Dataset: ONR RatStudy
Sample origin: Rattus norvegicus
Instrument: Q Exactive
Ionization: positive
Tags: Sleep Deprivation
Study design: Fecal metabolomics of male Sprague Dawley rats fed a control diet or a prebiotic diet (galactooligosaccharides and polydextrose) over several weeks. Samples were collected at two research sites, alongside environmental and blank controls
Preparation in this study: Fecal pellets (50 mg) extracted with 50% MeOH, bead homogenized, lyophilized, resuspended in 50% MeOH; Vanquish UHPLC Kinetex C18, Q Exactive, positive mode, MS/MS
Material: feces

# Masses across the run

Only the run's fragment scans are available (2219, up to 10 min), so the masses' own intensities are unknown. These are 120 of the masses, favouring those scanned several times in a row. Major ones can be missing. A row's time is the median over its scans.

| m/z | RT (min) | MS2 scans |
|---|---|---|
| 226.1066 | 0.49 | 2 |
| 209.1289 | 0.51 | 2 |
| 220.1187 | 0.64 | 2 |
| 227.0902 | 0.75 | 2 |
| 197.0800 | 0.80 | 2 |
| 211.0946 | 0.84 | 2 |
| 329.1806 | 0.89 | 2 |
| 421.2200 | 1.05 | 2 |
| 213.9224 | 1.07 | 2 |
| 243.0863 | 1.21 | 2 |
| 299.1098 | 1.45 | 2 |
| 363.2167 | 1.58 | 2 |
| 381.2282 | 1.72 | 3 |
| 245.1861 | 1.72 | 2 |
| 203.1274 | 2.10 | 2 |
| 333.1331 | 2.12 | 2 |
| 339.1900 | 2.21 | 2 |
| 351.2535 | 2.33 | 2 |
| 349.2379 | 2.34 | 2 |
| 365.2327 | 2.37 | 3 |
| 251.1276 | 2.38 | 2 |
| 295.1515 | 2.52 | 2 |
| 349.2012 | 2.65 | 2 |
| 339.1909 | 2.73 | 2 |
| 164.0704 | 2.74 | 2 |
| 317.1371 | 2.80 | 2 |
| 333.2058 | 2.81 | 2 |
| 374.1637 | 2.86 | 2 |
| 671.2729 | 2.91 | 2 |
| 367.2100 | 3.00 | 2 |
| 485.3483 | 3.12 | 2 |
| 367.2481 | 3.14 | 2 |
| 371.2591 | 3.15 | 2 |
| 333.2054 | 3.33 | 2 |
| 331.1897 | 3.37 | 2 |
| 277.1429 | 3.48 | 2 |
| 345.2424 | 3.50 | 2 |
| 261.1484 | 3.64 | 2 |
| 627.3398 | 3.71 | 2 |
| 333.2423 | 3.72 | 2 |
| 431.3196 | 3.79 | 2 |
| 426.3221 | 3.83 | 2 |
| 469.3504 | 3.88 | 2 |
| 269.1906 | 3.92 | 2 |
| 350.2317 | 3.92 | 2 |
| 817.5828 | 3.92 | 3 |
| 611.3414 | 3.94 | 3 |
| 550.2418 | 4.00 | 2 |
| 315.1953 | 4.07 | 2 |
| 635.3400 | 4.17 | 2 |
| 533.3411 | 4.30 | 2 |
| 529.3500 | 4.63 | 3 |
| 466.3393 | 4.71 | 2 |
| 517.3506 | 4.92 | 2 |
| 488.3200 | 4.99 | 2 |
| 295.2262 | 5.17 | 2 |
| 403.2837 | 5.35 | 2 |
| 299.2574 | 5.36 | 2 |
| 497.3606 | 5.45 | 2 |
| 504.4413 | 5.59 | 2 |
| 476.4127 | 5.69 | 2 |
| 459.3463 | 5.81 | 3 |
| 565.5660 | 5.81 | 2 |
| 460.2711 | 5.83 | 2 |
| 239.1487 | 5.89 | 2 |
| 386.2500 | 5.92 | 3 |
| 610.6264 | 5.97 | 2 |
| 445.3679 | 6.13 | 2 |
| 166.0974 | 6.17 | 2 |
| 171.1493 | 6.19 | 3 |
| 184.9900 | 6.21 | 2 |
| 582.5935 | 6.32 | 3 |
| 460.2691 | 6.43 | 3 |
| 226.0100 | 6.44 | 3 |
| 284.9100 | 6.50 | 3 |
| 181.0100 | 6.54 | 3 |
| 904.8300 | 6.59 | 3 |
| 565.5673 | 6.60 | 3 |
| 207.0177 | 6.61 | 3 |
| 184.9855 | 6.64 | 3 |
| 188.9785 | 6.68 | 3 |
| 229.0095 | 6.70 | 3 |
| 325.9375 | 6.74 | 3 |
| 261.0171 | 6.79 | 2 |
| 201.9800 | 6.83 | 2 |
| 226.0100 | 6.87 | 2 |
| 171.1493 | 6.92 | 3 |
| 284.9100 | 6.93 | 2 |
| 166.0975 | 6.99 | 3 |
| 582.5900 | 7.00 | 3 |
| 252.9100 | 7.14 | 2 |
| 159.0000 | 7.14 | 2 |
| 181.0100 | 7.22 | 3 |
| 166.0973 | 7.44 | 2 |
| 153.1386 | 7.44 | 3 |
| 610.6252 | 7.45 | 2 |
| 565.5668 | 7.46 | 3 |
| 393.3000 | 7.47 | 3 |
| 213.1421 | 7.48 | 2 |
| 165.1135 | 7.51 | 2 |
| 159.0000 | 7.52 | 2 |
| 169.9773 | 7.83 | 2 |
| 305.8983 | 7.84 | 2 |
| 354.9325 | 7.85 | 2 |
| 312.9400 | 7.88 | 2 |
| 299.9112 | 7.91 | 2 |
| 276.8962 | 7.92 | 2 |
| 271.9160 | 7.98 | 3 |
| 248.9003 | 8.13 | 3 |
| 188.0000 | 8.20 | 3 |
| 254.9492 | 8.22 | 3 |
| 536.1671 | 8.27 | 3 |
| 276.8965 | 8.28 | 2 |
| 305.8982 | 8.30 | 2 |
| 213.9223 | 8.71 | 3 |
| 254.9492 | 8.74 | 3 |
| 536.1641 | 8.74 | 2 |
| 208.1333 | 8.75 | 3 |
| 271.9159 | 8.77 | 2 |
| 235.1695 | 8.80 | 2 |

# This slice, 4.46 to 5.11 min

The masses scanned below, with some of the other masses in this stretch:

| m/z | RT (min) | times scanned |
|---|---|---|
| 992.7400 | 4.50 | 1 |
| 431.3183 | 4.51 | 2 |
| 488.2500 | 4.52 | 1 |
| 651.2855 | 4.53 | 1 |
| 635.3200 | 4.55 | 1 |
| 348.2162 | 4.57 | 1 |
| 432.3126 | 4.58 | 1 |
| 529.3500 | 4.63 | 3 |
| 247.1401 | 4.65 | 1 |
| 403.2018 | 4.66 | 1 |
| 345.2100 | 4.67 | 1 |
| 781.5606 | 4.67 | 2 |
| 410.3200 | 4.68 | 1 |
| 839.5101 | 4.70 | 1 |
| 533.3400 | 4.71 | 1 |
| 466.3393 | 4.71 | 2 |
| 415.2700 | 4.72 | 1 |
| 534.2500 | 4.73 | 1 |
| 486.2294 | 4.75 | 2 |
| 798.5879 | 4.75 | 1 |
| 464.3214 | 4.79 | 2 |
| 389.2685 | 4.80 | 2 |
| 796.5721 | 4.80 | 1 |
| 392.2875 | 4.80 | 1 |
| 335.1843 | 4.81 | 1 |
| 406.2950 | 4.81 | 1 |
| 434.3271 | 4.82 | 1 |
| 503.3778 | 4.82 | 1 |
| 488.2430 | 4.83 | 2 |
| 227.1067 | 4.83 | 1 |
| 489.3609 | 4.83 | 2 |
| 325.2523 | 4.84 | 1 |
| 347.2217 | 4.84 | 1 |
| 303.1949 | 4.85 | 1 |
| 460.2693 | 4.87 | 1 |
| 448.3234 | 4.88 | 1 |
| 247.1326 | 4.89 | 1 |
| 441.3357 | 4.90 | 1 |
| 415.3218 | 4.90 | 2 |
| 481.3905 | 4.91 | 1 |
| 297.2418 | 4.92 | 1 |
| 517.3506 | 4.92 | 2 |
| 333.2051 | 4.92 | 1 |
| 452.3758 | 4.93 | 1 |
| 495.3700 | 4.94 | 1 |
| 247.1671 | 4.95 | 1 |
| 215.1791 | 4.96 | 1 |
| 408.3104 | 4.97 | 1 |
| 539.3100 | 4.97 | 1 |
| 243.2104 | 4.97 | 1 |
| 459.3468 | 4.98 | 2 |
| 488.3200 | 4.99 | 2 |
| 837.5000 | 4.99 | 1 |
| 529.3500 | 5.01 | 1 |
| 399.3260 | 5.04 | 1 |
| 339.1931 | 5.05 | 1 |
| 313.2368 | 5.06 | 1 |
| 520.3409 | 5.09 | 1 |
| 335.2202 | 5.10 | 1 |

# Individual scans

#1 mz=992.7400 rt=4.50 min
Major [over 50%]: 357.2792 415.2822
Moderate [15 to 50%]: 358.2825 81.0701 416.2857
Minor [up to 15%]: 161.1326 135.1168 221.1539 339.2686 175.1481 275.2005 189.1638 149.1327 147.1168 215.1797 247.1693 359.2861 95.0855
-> Small ions: 161.1326 C12H17+, 135.1168 C10H15+, 81.0701 C6H9+. No formula scored well. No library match.

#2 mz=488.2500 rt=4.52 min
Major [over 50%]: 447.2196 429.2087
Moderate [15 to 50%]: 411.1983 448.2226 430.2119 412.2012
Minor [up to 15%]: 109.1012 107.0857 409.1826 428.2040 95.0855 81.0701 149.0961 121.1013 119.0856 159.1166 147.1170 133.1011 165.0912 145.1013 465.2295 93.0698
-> Small ions: 159.1166 C12H15+, 147.1170 C11H15+, 145.1013 C11H13+, 133.1011 C10H13+, 119.0856 C9H11+, 109.1012 C8H13+, 107.0857 C8H11+, 95.0855 C7H11+, 93.0698 C7H9+, 81.0701 C6H9+. No formula scored well. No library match.

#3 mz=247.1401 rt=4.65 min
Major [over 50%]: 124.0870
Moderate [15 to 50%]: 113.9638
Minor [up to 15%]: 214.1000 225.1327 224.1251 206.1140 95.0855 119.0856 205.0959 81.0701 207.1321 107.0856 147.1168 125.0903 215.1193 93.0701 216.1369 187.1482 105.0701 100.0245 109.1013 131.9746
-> Tentative composition C9H19N4O4+. The call may need more than this one scan. (p = 0.59).
Annotated peaks: m/z 81.0701 C6H9+; m/z 93.0701 C7H9+; m/z 95.0855 C7H11+; m/z 124.0870 C6H10N3+; m/z 206.1140 C7H16N3O4+

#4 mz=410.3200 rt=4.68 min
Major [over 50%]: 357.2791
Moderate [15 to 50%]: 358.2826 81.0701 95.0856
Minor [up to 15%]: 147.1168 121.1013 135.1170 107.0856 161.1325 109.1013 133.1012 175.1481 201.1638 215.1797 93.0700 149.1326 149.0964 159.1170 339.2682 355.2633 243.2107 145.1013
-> Small ions: 161.1325 C12H17+, 159.1170 C12H15+, 149.1326 C11H17+, 147.1168 C11H15+, 145.1013 C11H13+, 135.1170 C10H15+, 133.1012 C10H13+, 109.1013 C8H13+, 107.0856 C8H11+, 95.0856 C7H11+, 93.0700 C7H9+, 81.0701 C6H9+. No formula scored well. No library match.

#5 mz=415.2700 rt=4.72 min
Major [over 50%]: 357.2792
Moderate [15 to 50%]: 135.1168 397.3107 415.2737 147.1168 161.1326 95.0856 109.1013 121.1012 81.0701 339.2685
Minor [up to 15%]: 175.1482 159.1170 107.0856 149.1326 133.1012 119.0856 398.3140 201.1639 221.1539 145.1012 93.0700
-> Small ions: 161.1326 C12H17+, 159.1170 C12H15+, 149.1326 C11H17+, 147.1168 C11H15+, 145.1012 C11H13+, 135.1168 C10H15+, 133.1012 C10H13+, 119.0856 C9H11+, 109.1013 C8H13+, 107.0856 C8H11+, 95.0856 C7H11+, 93.0700 C7H9+, 81.0701 C6H9+. No formula scored well. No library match.

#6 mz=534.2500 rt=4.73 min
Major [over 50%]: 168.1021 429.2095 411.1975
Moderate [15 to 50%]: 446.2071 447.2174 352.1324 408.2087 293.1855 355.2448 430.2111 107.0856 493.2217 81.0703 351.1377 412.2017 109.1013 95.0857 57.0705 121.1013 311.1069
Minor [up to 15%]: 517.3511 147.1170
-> Small ions: 147.1170 C11H15+, 109.1013 C8H13+, 107.0856 C8H11+, 95.0857 C7H11+, 81.0703 C6H9+, 57.0705 C4H9+. No formula scored well. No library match.

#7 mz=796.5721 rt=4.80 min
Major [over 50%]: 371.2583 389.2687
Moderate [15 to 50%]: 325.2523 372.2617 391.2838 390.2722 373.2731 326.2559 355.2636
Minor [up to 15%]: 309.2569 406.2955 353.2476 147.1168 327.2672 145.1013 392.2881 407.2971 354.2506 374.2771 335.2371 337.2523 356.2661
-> Tentative composition C48H78NO8+. (p = 0.61).
Ranked candidates for C48H74O8 [M+NH4]+: CC(CCC(=O)O)C1CCC2C3CCC4CC(OC(=O)CCC(C)C5CCC6C7C(O)CC8CC(O)CCC8(C)C7CC(=O)C56C)CCC4(C)C3CC(=O)C12C (in silico), p=0.13; not listed, p=0.87
Annotated peaks: m/z 145.1013 C11H13+; m/z 147.1168 C11H15+; m/z 309.2569 C23H33+; m/z 325.2523 C23H33O+; m/z 327.2672 C23H35O+; m/z 335.2371 C24H31O+; m/z 337.2523 C24H33O+; m/z 353.2476 C24H33O2+; m/z 355.2636 C24H35O2+; m/z 371.2583 C24H35O3+; m/z 373.2731 C24H37O3+; m/z 389.2687 C24H37O4+; m/z 391.2838 C24H39O4+; m/z 406.2955 C24H40NO4+

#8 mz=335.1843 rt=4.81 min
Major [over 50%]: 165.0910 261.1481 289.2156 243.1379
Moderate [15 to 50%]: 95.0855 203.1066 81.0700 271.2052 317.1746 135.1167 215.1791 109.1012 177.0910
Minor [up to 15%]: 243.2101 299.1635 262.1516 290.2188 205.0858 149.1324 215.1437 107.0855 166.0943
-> C19H27O5+; most likely C19H26O5 as [M+H]+. No structure assigned. (p = 0.87).
Ranked candidates for C19H26O5 [M+H]+: Cc1c(C)c2c(c(C)c1O)CCC(C)(CCC(=O)C(C)C(=O)O)O2 (in silico), p=0.14; C=C(CC(=O)Oc1c(C)c(C)c2c(c1C)CCC(C)(CC)O2)OO, p=0.05; not listed, p=0.81
Annotated peaks: m/z 81.0700 C6H9+; m/z 95.0855 C7H11+; m/z 107.0855 C8H11+; m/z 109.1012 C8H13+; m/z 135.1167 C10H15+; m/z 149.1324 C11H17+; m/z 165.0910 C10H13O2+; m/z 177.0910 C11H13O2+; m/z 203.1066 C13H15O2+; m/z 205.0858 C12H13O3+; m/z 215.1437 C15H19O+; m/z 215.1791 C16H23+; m/z 243.1379 C16H19O2+; m/z 261.1481 C16H21O3+; m/z 299.1635 C19H23O3+; m/z 317.1746 C19H25O4+

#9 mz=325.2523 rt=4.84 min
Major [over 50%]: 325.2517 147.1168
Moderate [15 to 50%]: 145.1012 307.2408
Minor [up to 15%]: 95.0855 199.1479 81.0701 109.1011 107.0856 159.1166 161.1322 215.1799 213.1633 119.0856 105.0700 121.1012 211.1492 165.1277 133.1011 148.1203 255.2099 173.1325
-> Ion formula C23H33O+; adduct and structure open. (p = 0.99).
Annotated peaks: m/z 81.0701 C6H9+; m/z 95.0855 C7H11+; m/z 105.0700 C8H9+; m/z 107.0856 C8H11+; m/z 109.1011 C8H13+; m/z 119.0856 C9H11+; m/z 133.1011 C10H13+; m/z 145.1012 C11H13+; m/z 147.1168 C11H15+; m/z 159.1166 C12H15+; m/z 161.1322 C12H17+; m/z 165.1277 C11H17O+; m/z 173.1325 C13H17+; m/z 199.1479 C15H19+; m/z 211.1492 C16H19+; m/z 213.1633 C16H21+; m/z 215.1799 C16H23+; m/z 255.2099 C19H27+; m/z 307.2408 C23H31+; m/z 325.2517 C23H33O+ precursor

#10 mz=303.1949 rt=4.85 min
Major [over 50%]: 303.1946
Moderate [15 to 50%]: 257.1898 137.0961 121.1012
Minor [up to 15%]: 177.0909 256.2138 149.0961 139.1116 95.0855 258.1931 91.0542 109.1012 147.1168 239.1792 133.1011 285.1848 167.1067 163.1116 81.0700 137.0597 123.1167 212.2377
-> Ion formula C19H27O3+; adduct and structure open. (p = 1.00).
Annotated peaks: m/z 81.0700 C6H9+; m/z 91.0542 C7H7+; m/z 95.0855 C7H11+; m/z 109.1012 C8H13+; m/z 123.1167 C9H15+; m/z 133.1011 C10H13+; m/z 137.0597 C8H9O2+; m/z 137.0961 C9H13O+; m/z 139.1116 C9H15O+; m/z 147.1168 C11H15+; m/z 149.0961 C10H13O+; m/z 163.1116 C11H15O+; m/z 167.1067 C10H15O2+; m/z 177.0909 C11H13O2+; m/z 239.1792 C18H23+; m/z 257.1898 C18H25O+; m/z 285.1848 C19H25O2+; m/z 303.1946 C19H27O3+ precursor

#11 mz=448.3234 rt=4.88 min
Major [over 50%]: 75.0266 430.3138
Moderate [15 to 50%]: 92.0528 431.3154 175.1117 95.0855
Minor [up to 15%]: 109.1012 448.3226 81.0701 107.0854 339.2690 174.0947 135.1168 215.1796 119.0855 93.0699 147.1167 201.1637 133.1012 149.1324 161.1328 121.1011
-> Tentative composition C27H46NO2S+. (p = 0.84).
Annotated peaks: m/z 75.0266 C3H7S+; m/z 81.0701 C6H9+; m/z 92.0528 C3H10NS+; m/z 93.0699 C7H9+; m/z 95.0855 C7H11+; m/z 107.0854 C8H11+; m/z 109.1012 C8H13+; m/z 119.0855 C9H11+; m/z 133.1012 C10H13+; m/z 135.1168 C10H15+; m/z 147.1167 C11H15+; m/z 149.1324 C11H17+; m/z 161.1328 C12H17+; m/z 174.0947 C8H16NOS+; m/z 175.1117 C12H15O+; m/z 201.1637 C15H21+; m/z 215.1796 C16H23+; m/z 339.2690 C24H35O+; m/z 430.3138 C27H44NOS+; m/z 448.3226 C27H46NO2S+ precursor

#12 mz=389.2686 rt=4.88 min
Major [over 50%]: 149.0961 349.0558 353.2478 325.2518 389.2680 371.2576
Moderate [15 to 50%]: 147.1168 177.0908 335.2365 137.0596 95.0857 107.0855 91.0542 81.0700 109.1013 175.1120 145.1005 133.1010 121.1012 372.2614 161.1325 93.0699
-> C24H37O4+; most likely C24H36O4 as [M+H]+. No structure assigned. (p = 0.96).
Ranked candidates for C24H36O4 [M+H]+: 3,12-Diketocholanic acid, CC(CCC(=O)O)C1CCC2C3CCC4CC(=O)CCC4(C)C3CC(=O)C12C, p=0.14; 3,6-Diketocholanic acid, CC(CCC(=O)O)C1CCC2C3CC(=O)C4CC(=O)CCC4(C)C3CCC12C, p=0.12; 3beta-Hydroxy-7-oxochol-5-en-24-oic Acid, CC(CCC(=O)O)C1CCC2C3C(=O)C=C4CC(O)CCC4(C)C3CCC12C, p=0.09; 3beta-Hydroxy-11-oxo-5beta-chol-8-en-24-oic Acid, CC(CCC(=O)O)C1CCC2C3=C(C(=O)CC21C)C1(C)CCC(O)CC1CC3, p=0.08; CC(CCC(=O)O)C1CCC2C3CCC4CC(=O)C(=O)CC4(C)C3CCC12C, p=0.04; not listed, p=0.53
Annotated peaks: m/z 81.0700 C6H9+; m/z 91.0542 C7H7+; m/z 93.0699 C7H9+; m/z 95.0857 C7H11+; m/z 107.0855 C8H11+; m/z 109.1013 C8H13+; m/z 133.1010 C10H13+; m/z 137.0596 C8H9O2+; m/z 145.1005 C11H13+; m/z 147.1168 C11H15+; m/z 149.0961 C10H13O+; m/z 161.1325 C12H17+; m/z 175.1120 C12H15O+; m/z 177.0908 C11H13O2+; m/z 325.2518 C23H33O+; m/z 335.2365 C24H31O+; m/z 353.2478 C24H33O2+; m/z 371.2576 C24H35O3+; m/z 389.2680 C24H37O4+ precursor

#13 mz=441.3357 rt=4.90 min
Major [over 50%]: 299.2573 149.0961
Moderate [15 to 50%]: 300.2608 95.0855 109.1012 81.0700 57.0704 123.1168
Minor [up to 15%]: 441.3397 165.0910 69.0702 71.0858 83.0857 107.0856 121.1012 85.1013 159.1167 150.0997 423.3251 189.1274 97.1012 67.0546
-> Ion formula C29H45O3+; adduct and structure open. (p = 0.96).
Annotated peaks: m/z 57.0704 C4H9+; m/z 67.0546 C5H7+; m/z 69.0702 C5H9+; m/z 71.0858 C5H11+; m/z 81.0700 C6H9+; m/z 83.0857 C6H11+; m/z 85.1013 C6H13+; m/z 95.0855 C7H11+; m/z 97.1012 C7H13+; m/z 107.0856 C8H11+; m/z 109.1012 C8H13+; m/z 123.1168 C9H15+; m/z 149.0961 C10H13O+; m/z 159.1167 C12H15+; m/z 165.0910 C10H13O2+; m/z 189.1274 C13H17O+; m/z 299.2573 C18H35O3+; m/z 423.3251 C29H43O2+; m/z 441.3397 C29H45O3+ precursor

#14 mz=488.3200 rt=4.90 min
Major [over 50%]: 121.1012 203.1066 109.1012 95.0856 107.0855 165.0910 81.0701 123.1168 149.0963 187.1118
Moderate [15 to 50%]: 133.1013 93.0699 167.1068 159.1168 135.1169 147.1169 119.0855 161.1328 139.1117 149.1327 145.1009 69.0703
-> Best formula C25H42O8 as [M+NH4]+; not identified further.
Annotated peaks: m/z 69.0703 C5H9+; m/z 81.0701 C6H9+; m/z 93.0699 C7H9+; m/z 95.0856 C7H11+; m/z 107.0855 C8H11+; m/z 109.1012 C8H13+; m/z 119.0855 C9H11+; m/z 123.1168 C9H15+; m/z 133.1013 C10H13+; m/z 135.1169 C10H15+; m/z 139.1117 C9H15O+; m/z 145.1009 C11H13+; m/z 147.1169 C11H15+; m/z 149.0963 C10H13O+; m/z 149.1327 C11H17+; m/z 159.1168 C12H15+; m/z 161.1328 C12H17+; m/z 165.0910 C10H13O2+; m/z 167.1068 C10H15O2+; m/z 187.1118 C13H15O+; m/z 203.1066 C13H15O2+

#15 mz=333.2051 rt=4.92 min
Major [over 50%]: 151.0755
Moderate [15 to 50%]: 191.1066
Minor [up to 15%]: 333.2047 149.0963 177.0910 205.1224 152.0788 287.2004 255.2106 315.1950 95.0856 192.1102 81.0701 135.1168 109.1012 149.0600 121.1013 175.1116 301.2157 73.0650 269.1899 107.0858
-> Ion formula C20H29O4+; adduct and structure open. (p = 1.00).
Annotated peaks: m/z 81.0701 C6H9+; m/z 95.0856 C7H11+; m/z 109.1012 C8H13+; m/z 135.1168 C10H15+; m/z 149.0600 C9H9O2+; m/z 149.0963 C10H13O+; m/z 151.0755 C9H11O2+; m/z 177.0910 C11H13O2+; m/z 191.1066 C12H15O2+; m/z 205.1224 C13H17O2+; m/z 255.2106 C19H27+; m/z 287.2004 C19H27O2+; m/z 315.1950 C20H27O3+; m/z 333.2047 C20H29O4+ precursor

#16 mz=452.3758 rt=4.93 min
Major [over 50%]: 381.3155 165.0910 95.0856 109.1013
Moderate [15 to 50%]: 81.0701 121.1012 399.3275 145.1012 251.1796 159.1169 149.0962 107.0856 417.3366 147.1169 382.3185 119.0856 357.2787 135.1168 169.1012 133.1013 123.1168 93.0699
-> Formula C27H46O4 ([M+NH4]+), rings plus double bonds: 5. No structure assigned.
Annotated peaks: m/z 81.0701 C6H9+; m/z 93.0699 C7H9+; m/z 95.0856 C7H11+; m/z 107.0856 C8H11+; m/z 109.1013 C8H13+; m/z 119.0856 C9H11+; m/z 123.1168 C9H15+; m/z 133.1013 C10H13+; m/z 135.1168 C10H15+; m/z 145.1012 C11H13+; m/z 147.1169 C11H15+; m/z 149.0962 C10H13O+; m/z 159.1169 C12H15+; m/z 165.0910 C10H13O2+; m/z 169.1012 C13H13+; m/z 357.2787 C24H37O2+; m/z 381.3155 C27H41O+; m/z 399.3275 C27H43O2+; m/z 417.3366 C27H45O3+

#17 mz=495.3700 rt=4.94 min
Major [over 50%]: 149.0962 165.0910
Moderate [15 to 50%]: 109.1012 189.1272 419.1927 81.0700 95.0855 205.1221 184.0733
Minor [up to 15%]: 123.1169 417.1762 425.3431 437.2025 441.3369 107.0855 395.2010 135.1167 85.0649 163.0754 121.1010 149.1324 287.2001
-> C29H51O6+; most likely C29H50O6 as [M+H]+. No structure assigned. (p = 0.92).
Annotated peaks: m/z 81.0700 C6H9+; m/z 85.0649 C5H9O+; m/z 95.0855 C7H11+; m/z 107.0855 C8H11+; m/z 109.1012 C8H13+; m/z 123.1169 C9H15+; m/z 135.1167 C10H15+; m/z 149.0962 C10H13O+; m/z 149.1324 C11H17+; m/z 163.0754 C10H11O2+; m/z 165.0910 C10H13O2+; m/z 189.1272 C13H17O+; m/z 205.1221 C13H17O2+; m/z 441.3369 C29H45O3+

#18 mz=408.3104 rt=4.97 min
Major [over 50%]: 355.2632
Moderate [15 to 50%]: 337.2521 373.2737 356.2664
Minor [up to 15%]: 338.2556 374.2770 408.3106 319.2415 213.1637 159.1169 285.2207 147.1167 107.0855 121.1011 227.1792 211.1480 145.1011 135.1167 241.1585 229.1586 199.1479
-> Ion formula C24H42NO4+; adduct and structure open. (p = 1.00).
Annotated peaks: m/z 147.1167 C11H15+; m/z 159.1169 C12H15+; m/z 213.1637 C16H21+; m/z 319.2415 C24H31+; m/z 337.2521 C24H33O+; m/z 355.2632 C24H35O2+; m/z 373.2737 C24H37O3+; m/z 408.3106 C24H42NO4+ precursor

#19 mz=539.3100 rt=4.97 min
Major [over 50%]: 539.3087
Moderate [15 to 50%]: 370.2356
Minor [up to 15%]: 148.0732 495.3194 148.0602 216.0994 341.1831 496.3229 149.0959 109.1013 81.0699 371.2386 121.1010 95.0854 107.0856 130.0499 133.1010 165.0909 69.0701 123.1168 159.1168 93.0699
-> C29H44N2NaO6+; most likely C29H44N2O6 as [M+Na]+. No structure assigned. A better scan would help confirm this. (p = 0.71).
Annotated peaks: m/z 69.0701 C5H9+; m/z 81.0699 C6H9+; m/z 93.0699 C7H9+; m/z 95.0854 C7H11+; m/z 107.0856 C8H11+; m/z 109.1013 C8H13+; m/z 123.1168 C9H15+; m/z 130.0499 C5H8NO3+; m/z 133.1010 C10H13+; m/z 148.0602 C5H10NO4+; m/z 148.0732 C7H11NNaO+; m/z 149.0959 C10H13O+; m/z 159.1168 C12H15+; m/z 165.0909 C10H13O2+; m/z 216.0994 C11H15NNaO2+; m/z 341.1831 C18H26N2NaO3+; m/z 495.3194 C28H44N2NaO4+; m/z 539.3087 C29H44N2NaO6+ precursor

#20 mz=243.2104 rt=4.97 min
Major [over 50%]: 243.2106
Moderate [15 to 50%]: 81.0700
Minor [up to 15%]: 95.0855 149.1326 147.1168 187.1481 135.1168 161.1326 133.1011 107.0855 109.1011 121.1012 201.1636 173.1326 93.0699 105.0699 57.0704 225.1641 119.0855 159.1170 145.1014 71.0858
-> Ion formula C18H27+; adduct and structure open. (p = 1.00).
Annotated peaks: m/z 57.0704 C4H9+; m/z 71.0858 C5H11+; m/z 81.0700 C6H9+; m/z 93.0699 C7H9+; m/z 95.0855 C7H11+; m/z 105.0699 C8H9+; m/z 107.0855 C8H11+; m/z 109.1011 C8H13+; m/z 119.0855 C9H11+; m/z 133.1011 C10H13+; m/z 135.1168 C10H15+; m/z 145.1014 C11H13+; m/z 147.1168 C11H15+; m/z 149.1326 C11H17+; m/z 159.1170 C12H15+; m/z 161.1326 C12H17+; m/z 173.1326 C13H17+; m/z 187.1481 C14H19+; m/z 201.1636 C15H21+; m/z 243.2106 C18H27+ precursor

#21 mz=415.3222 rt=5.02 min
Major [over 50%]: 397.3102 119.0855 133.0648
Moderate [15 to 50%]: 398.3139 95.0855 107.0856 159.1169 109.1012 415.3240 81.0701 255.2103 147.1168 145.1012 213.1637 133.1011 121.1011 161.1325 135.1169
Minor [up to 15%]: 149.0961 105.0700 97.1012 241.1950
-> Ion formula C27H43O3+; adduct and structure open. (p = 1.00). Likely class: Steroids and steroid derivatives.
Annotated peaks: m/z 81.0701 C6H9+; m/z 95.0855 C7H11+; m/z 97.1012 C7H13+; m/z 105.0700 C8H9+; m/z 107.0856 C8H11+; m/z 109.1012 C8H13+; m/z 119.0855 C9H11+; m/z 133.0648 C9H9O+; m/z 133.1011 C10H13+; m/z 135.1169 C10H15+; m/z 145.1012 C11H13+; m/z 147.1168 C11H15+; m/z 149.0961 C10H13O+; m/z 159.1169 C12H15+; m/z 161.1325 C12H17+; m/z 213.1637 C16H21+; m/z 241.1950 C18H25+; m/z 255.2103 C19H27+; m/z 397.3102 C27H41O2+; m/z 415.3240 C27H43O3+ precursor

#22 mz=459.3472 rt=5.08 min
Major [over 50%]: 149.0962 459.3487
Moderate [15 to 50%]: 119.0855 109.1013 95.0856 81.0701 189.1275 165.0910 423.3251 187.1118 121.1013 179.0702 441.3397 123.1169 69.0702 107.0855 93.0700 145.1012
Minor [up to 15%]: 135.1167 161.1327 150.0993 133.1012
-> Formula only (level 4): C29H46O4, [M+H]+.
Annotated peaks: m/z 69.0702 C5H9+; m/z 81.0701 C6H9+; m/z 93.0700 C7H9+; m/z 95.0856 C7H11+; m/z 107.0855 C8H11+; m/z 109.1013 C8H13+; m/z 119.0855 C9H11+; m/z 123.1169 C9H15+; m/z 133.1012 C10H13+; m/z 135.1167 C10H15+; m/z 145.1012 C11H13+; m/z 149.0962 C10H13O+; m/z 161.1327 C12H17+; m/z 165.0910 C10H13O2+; m/z 179.0702 C10H11O3+; m/z 187.1118 C13H15O+; m/z 189.1275 C13H17O+; m/z 423.3251 C29H43O2+; m/z 441.3397 C29H45O3+; m/z 459.3487 C29H47O4+ precursor

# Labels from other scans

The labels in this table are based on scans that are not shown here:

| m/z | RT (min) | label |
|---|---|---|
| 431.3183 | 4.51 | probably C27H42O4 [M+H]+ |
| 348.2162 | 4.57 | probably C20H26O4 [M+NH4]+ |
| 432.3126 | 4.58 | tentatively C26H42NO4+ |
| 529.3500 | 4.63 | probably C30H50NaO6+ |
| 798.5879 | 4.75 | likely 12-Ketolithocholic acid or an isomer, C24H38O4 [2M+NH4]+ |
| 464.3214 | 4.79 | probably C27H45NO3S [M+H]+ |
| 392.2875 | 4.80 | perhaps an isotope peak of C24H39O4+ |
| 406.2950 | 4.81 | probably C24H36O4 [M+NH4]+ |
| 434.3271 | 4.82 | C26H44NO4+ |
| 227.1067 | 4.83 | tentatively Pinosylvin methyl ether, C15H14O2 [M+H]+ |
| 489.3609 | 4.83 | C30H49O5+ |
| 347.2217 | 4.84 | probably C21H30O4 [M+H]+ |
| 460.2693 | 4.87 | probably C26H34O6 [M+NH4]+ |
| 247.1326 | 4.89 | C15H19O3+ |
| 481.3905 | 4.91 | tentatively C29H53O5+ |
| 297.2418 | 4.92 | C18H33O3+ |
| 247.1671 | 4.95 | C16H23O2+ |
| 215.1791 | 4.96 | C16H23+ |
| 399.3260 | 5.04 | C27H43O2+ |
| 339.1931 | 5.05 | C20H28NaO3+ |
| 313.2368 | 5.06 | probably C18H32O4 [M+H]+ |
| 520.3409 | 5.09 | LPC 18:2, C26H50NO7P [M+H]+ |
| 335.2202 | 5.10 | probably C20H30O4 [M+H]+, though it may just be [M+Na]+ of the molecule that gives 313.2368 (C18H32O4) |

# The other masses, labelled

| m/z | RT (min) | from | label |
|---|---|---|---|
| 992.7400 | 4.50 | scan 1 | unlabelled |
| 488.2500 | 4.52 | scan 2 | unlabelled |
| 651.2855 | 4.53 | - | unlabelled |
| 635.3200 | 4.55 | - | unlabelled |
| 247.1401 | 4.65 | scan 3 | tentatively C9H19N4O4+ |
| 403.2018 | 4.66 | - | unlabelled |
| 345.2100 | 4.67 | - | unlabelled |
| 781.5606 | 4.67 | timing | probably [2M+H]+ of the molecule that gives 798.5879 (likely 12-Ketolithocholic acid or an isomer) |
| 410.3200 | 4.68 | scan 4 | unlabelled |
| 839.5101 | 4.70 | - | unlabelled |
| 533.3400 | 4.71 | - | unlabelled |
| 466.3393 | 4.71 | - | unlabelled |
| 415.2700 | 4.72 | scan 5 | unlabelled |
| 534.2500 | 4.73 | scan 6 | unlabelled |
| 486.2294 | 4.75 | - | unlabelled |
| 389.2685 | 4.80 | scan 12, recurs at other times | probably C24H36O4 [M+H]+ (perhaps background, or a peak's tail) |
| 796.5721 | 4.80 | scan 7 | tentatively C48H78NO8+ |
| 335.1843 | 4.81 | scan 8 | probably C19H26O5 [M+H]+ |
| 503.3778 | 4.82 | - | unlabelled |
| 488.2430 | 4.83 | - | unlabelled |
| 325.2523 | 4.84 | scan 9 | C23H33O+ |
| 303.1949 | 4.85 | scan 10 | C19H27O3+ |
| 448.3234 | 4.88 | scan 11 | tentatively C27H46NO2S+ |
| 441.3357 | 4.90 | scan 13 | C29H45O3+ |
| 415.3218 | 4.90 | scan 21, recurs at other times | C27H43O3+ (perhaps background, or a peak's tail) |
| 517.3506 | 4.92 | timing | probably [M+Na]+ of the molecule that gives 495.3700 (C29H50O6) |
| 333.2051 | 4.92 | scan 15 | C20H29O4+ |
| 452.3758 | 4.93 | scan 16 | probably C27H46O4 [M+NH4]+ |
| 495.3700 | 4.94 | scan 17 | probably C29H50O6 [M+H]+ |
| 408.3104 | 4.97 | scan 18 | C24H42NO4+ |
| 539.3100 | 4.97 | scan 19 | probably C29H44N2O6 [M+Na]+ |
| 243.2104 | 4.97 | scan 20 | C18H27+ |
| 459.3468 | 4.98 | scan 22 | probably C29H46O4 [M+H]+ |
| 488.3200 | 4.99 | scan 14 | probably C25H42O8 [M+NH4]+ |
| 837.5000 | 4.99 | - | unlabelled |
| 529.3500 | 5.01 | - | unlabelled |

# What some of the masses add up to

- At 4.75 min, 2 masses probably come from one molecule, likely 12-Ketolithocholic acid or an isomer (C24H38O4): 798.5879 [2M+NH4]+ and 781.5606 [2M+H]+.
- At 4.94 min, 2 masses probably come from one molecule, C29H50O6: 495.3700 [M+H]+ and 517.3506 [M+Na]+.